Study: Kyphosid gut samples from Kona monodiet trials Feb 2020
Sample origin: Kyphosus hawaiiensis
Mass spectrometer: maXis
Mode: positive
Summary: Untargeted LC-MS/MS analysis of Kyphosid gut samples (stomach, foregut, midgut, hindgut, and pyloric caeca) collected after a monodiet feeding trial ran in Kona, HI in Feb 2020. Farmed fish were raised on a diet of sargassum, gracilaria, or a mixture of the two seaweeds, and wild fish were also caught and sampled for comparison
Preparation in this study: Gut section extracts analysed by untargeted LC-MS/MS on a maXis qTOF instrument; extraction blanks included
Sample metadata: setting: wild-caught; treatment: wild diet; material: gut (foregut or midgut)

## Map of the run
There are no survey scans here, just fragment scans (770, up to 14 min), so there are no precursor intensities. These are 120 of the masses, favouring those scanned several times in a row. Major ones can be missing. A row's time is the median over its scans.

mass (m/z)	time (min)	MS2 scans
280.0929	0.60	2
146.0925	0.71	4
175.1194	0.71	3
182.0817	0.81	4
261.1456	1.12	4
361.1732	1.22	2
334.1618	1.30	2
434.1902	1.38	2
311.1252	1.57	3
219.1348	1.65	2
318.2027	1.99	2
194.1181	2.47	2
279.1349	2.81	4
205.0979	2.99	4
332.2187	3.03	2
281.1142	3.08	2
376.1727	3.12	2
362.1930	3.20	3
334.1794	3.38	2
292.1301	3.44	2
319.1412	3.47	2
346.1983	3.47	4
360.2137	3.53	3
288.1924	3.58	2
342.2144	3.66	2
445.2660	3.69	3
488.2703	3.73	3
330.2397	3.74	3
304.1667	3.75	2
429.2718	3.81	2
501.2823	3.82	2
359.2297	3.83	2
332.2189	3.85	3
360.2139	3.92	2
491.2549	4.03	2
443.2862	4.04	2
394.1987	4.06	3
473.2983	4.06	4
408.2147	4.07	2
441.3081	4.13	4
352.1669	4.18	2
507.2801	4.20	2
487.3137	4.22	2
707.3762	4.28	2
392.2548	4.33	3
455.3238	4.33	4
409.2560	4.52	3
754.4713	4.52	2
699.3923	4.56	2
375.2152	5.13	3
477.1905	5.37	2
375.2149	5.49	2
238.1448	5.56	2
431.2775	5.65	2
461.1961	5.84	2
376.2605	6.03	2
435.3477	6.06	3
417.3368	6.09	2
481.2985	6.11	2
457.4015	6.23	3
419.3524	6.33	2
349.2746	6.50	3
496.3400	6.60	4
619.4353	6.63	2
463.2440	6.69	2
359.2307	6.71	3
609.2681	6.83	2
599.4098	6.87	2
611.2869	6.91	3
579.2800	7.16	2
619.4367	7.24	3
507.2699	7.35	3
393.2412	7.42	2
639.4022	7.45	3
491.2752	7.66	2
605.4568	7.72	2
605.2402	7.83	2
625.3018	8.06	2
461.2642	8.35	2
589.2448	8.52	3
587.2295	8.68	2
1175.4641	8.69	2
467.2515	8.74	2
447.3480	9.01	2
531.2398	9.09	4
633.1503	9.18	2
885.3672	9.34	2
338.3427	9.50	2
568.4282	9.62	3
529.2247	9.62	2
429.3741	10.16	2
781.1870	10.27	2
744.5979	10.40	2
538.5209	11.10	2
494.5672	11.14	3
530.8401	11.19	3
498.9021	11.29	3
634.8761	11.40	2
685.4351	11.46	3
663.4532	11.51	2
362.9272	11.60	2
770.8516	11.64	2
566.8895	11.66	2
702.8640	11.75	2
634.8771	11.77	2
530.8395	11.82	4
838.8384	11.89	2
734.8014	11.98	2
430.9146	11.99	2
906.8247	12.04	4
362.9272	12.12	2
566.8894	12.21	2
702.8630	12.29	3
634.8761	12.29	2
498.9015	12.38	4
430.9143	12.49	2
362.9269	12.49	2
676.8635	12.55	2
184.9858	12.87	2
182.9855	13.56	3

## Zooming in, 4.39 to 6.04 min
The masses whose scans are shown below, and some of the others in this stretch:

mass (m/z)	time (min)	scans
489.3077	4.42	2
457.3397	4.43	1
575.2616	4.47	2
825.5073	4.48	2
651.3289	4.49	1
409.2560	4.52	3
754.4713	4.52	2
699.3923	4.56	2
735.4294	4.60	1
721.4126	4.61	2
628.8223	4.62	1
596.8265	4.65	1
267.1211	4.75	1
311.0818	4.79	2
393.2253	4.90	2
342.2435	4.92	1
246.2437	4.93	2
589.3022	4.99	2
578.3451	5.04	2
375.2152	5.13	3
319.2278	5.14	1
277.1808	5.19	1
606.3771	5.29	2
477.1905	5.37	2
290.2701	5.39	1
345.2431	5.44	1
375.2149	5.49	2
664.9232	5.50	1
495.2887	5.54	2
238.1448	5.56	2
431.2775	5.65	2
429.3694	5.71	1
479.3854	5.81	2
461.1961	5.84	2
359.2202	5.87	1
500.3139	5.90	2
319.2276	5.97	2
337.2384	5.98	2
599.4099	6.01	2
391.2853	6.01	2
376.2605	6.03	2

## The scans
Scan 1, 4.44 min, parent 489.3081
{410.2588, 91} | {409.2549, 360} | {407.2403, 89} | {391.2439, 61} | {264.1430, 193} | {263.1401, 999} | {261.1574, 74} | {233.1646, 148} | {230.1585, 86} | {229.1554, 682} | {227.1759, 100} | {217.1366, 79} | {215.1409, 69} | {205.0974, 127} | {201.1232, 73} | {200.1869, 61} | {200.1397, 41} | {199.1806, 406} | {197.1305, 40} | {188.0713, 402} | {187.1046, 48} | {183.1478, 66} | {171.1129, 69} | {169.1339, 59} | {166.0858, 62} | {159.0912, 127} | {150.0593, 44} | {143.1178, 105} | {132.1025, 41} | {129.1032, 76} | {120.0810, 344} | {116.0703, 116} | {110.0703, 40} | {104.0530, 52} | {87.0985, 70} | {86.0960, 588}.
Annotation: Likely formula C26H40N4O5 ([M+H]+, ion C26H41N4O5+).

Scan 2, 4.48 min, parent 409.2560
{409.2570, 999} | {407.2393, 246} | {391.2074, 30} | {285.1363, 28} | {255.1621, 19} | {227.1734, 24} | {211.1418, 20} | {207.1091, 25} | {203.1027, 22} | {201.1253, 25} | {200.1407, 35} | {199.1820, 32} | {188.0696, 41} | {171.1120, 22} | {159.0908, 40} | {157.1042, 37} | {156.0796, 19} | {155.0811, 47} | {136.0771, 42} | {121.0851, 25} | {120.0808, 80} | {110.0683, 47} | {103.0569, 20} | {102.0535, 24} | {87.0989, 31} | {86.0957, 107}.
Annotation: By mass alone: 159.0908 C10H11N2+, 120.0808 C8H10N+, 86.0957 C5H12N+. Commonly read as 159.0908 (tryptophan immonium), 120.0808 (phenylalanine immonium), 86.0957 (leucine or isoleucine immonium), though other structures fit. No confident formula. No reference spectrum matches.

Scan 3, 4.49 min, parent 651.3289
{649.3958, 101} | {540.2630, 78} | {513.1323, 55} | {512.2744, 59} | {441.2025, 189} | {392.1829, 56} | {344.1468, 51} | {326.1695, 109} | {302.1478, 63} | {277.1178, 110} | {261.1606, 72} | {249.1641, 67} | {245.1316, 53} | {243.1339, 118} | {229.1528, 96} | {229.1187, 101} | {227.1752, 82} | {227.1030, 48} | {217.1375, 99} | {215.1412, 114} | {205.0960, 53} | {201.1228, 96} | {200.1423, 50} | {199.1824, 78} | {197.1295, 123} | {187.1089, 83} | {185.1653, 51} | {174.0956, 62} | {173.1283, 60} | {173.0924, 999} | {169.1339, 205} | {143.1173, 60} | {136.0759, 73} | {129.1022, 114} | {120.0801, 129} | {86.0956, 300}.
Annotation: By mass alone: 169.1339 C9H17N2O+, 136.0759 C8H10NO+, 120.0801 C8H10N+, 86.0956 C5H12N+. Commonly read as 86.0956 (leucine or isoleucine immonium), though other structures fit. No confident formula. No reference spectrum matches.

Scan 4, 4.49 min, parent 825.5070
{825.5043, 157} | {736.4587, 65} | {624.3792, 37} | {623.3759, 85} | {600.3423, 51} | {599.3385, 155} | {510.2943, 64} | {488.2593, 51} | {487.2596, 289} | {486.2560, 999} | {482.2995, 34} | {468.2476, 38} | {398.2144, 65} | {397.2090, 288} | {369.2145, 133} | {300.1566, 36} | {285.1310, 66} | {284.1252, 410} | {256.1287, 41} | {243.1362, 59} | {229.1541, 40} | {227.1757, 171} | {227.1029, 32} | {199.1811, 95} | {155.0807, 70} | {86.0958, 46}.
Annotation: Assigned ions: 736.4587 C36H62N7O9+, 510.2943 C24H40N5O7+, 486.2560 C21H36N5O8+, 227.1757 C12H23N2O2+, 199.1811 C11H23N2O+, 155.0807 C7H11N2O2+. Ion formula probably C39H69N8O11+.

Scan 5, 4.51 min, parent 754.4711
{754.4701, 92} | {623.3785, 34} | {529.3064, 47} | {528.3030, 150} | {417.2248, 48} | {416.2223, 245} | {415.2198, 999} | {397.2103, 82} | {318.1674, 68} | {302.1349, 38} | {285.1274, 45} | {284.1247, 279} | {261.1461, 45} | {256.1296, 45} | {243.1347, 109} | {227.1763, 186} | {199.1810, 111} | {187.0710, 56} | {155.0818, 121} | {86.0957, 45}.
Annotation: Peaks explained: 528.3030 C24H42N5O8+, 227.1763 C12H23N2O2+, 155.0818 C7H11N2O2+. Likely formula C36H63N7O10 ([M+H]+, ion C36H64N7O10+).

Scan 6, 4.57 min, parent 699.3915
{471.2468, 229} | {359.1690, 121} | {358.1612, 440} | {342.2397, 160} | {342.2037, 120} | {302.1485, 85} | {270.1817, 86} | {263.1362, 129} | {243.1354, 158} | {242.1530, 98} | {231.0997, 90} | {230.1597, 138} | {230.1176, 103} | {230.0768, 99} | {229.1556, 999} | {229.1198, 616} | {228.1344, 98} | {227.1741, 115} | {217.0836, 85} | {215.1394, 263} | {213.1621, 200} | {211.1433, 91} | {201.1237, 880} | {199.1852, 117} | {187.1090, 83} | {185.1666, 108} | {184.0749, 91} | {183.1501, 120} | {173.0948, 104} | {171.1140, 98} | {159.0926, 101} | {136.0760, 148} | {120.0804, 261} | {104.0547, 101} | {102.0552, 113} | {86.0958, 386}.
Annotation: By mass alone: 136.0760 C8H10NO+, 120.0804 C8H10N+, 102.0552 C4H8NO2+, 86.0958 C5H12N+. Commonly read as 120.0804 (phenylalanine immonium), though other structures fit. No confident formula. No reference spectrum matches.

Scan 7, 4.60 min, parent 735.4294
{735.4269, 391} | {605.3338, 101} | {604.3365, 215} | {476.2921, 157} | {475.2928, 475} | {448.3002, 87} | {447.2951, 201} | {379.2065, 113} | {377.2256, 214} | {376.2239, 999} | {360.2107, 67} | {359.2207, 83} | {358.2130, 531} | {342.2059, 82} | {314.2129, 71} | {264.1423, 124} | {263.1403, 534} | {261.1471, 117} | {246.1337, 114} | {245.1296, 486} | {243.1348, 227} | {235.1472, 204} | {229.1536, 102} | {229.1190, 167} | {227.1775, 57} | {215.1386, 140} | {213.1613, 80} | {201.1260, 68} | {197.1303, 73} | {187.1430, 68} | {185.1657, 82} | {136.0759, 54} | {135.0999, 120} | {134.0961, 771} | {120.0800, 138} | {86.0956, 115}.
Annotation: By mass alone: 136.0759 C8H10NO+, 134.0961 C9H12N+, 120.0800 C8H10N+, 86.0956 C5H12N+. No confident formula. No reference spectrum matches.

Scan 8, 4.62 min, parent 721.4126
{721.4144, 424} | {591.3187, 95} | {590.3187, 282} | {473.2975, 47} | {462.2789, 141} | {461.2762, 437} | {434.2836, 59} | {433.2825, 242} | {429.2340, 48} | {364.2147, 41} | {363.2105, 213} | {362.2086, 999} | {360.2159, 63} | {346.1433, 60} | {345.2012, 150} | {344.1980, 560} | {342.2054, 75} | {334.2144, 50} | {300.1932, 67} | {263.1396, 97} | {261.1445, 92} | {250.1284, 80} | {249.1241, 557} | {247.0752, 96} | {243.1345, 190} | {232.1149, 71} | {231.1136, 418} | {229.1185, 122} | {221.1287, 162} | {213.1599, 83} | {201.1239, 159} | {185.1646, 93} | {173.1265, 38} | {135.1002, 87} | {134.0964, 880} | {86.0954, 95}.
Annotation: Ion formula probably C35H57N6O10+.

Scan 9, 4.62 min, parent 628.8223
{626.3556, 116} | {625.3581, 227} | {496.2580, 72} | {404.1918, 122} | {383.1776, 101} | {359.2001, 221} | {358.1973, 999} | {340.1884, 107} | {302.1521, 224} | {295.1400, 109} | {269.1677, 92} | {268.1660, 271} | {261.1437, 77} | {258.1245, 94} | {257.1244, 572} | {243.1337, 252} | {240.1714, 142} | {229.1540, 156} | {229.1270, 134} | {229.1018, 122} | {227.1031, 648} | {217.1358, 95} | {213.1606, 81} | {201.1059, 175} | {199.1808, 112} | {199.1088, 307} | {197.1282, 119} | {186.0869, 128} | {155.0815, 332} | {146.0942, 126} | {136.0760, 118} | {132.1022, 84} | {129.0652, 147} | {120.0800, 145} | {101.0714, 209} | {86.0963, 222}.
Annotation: By mass alone: 155.0815 C7H11N2O2+, 129.0652 C5H9N2O2+, 120.0800 C8H10N+, 101.0714 C4H9N2O+, 86.0963 C5H12N+. Commonly read as 86.0963 (leucine or isoleucine immonium), though other structures fit. No confident formula. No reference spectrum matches.

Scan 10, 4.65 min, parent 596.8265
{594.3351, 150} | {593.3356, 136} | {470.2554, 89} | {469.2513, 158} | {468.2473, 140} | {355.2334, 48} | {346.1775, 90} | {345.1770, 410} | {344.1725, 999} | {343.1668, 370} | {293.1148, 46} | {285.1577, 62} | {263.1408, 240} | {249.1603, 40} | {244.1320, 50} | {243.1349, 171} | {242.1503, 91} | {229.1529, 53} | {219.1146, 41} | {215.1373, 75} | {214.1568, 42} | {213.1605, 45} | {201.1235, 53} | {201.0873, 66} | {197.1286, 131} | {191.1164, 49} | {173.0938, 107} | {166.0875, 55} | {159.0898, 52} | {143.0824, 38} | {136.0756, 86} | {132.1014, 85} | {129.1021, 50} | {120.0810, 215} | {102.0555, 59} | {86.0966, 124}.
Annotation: By mass alone: 120.0810 C8H10N+, 102.0555 C4H8NO2+, 86.0966 C5H12N+. Commonly read as 120.0810 (phenylalanine immonium), though other structures fit. No confident formula. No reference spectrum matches.

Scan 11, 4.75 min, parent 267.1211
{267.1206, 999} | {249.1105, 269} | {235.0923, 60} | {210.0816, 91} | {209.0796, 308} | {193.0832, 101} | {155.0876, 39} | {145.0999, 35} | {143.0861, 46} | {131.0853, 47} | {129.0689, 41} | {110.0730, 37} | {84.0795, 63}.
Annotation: Losses from the precursor: H2O to 249.1105. By mass alone: 143.0861 C11H11+, 131.0853 C10H11+, 129.0689 C10H9+. No confident formula. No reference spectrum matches.

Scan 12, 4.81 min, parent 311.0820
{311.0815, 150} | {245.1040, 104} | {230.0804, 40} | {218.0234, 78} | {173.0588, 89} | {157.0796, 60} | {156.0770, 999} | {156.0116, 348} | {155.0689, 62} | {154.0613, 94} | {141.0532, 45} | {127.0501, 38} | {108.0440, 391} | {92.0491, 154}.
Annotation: [M+H]+ of C12H14N4O4S, probably Sulfadimethoxine, COc1cc(NS(=O)(=O)c2ccc(N)cc2)nc(OC)n1. Likely class: Benzene and substituted derivatives.
Structure candidates for C12H14N4O4S [M+H]+, most likely first:
  Sulfadimethoxine, COc1cc(NS(=O)(=O)c2ccc(N)cc2)nc(OC)n1, p=79%
  sulphamoprine, COc1cc(OC)nc(NS(=O)(=O)c2ccc(N)cc2)n1, p=9%
  Sulfadoxine, COc1ncnc(NS(=O)(=O)c2ccc(N)cc2)c1OC, p=5%
  other, p=7%

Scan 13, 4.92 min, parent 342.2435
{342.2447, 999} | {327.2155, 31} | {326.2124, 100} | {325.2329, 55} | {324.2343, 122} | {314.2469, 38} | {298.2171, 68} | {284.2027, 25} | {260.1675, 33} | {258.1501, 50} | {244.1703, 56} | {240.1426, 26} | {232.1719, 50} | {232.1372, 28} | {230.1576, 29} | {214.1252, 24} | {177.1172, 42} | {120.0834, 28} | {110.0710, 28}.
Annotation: Losses from the precursor: CO to 314.2469. By mass alone: 110.0710 C5H8N3+. Commonly read as 110.0710 (histidine immonium), though other structures fit. No confident formula. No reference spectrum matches.

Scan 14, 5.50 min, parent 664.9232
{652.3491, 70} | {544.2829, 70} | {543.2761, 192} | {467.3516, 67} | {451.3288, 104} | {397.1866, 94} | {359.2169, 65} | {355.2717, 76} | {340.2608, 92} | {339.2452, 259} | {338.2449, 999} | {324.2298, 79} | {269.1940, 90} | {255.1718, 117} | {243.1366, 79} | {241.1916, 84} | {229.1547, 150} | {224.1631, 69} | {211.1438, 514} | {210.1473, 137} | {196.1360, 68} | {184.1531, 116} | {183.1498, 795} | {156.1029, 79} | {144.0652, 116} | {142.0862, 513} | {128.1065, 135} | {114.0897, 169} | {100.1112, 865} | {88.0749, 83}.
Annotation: By mass alone: 144.0652 C6H10NO3+, 100.1112 C6H14N+, 88.0749 C4H10NO+. No confident formula. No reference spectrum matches.

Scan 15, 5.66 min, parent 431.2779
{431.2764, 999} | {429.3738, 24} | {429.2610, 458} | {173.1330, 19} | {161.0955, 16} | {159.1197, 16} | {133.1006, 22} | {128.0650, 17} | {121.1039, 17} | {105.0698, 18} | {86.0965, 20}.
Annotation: Composition C24H40NaO5+; not identified further. A better scan would help confirm this.

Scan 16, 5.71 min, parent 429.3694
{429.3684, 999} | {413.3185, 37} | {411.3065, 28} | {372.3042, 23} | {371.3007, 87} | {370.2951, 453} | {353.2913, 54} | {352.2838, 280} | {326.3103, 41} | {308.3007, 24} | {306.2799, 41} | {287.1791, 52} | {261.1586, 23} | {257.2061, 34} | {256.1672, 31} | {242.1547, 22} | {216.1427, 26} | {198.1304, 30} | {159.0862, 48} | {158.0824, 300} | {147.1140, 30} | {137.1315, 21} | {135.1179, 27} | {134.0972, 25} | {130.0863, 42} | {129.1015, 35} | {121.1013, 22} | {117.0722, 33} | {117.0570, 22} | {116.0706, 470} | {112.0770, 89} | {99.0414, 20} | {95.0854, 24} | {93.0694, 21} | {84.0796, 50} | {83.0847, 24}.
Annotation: Losses from the precursor: C3H9N to 370.2951. Ion formula probably C24H49N2O4+. Likely class: Carboxylic acids and derivatives.

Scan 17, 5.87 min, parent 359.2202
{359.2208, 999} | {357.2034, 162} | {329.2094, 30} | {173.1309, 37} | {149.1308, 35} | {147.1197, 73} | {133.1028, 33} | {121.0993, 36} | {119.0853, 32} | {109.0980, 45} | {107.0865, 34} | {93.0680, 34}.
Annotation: Losses from the precursor: CH2O to 329.2094. Likely formula C20H32O4 ([M+Na]+, ion C20H32NaO4+).

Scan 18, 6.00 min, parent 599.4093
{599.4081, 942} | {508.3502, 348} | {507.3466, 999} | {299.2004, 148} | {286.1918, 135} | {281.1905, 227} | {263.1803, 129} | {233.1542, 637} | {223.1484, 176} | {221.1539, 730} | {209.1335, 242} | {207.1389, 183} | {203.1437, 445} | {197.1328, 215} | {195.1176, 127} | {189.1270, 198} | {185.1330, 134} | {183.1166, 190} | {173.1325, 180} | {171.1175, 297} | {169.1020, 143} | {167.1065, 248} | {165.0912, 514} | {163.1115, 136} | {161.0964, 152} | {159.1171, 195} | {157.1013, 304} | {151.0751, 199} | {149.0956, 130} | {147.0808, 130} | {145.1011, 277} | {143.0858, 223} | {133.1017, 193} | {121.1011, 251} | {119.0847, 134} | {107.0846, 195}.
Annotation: Ion formula probably C40H55O4+.

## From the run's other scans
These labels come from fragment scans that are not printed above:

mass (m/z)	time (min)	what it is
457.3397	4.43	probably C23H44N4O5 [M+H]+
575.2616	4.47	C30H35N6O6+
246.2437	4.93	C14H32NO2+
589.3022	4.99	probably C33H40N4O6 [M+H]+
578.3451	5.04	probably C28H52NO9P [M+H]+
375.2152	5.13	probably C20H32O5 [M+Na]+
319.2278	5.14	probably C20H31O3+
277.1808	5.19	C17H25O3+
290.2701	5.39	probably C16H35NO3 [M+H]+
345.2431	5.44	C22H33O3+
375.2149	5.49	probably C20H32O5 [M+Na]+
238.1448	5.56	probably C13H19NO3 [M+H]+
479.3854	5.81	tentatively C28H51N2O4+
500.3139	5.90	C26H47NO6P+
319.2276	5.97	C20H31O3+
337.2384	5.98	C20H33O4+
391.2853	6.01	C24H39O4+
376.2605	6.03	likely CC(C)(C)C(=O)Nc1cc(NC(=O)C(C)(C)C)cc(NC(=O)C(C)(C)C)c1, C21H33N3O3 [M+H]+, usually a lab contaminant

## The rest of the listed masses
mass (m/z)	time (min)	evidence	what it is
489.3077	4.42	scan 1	probably C26H40N4O5 [M+H]+
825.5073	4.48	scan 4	tentatively C39H69N8O11+
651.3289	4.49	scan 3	not assigned
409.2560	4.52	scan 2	not assigned
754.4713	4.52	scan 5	probably C36H63N7O10 [M+H]+
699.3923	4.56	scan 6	not assigned
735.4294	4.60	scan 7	not assigned
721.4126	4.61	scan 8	tentatively C35H57N6O10+
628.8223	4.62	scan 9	not assigned
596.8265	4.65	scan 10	not assigned
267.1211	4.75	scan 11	not assigned
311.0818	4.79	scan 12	likely Sulfadimethoxine, C12H14N4O4S [M+H]+, often an added standard
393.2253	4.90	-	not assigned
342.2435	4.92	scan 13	not assigned
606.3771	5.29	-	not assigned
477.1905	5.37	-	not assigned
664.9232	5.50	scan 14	not assigned
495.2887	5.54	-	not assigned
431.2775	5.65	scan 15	probably C24H40NaO5+
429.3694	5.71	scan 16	tentatively C24H49N2O4+
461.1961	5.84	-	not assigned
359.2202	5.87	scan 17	probably C20H32O4 [M+Na]+
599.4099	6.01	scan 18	tentatively C40H55O4+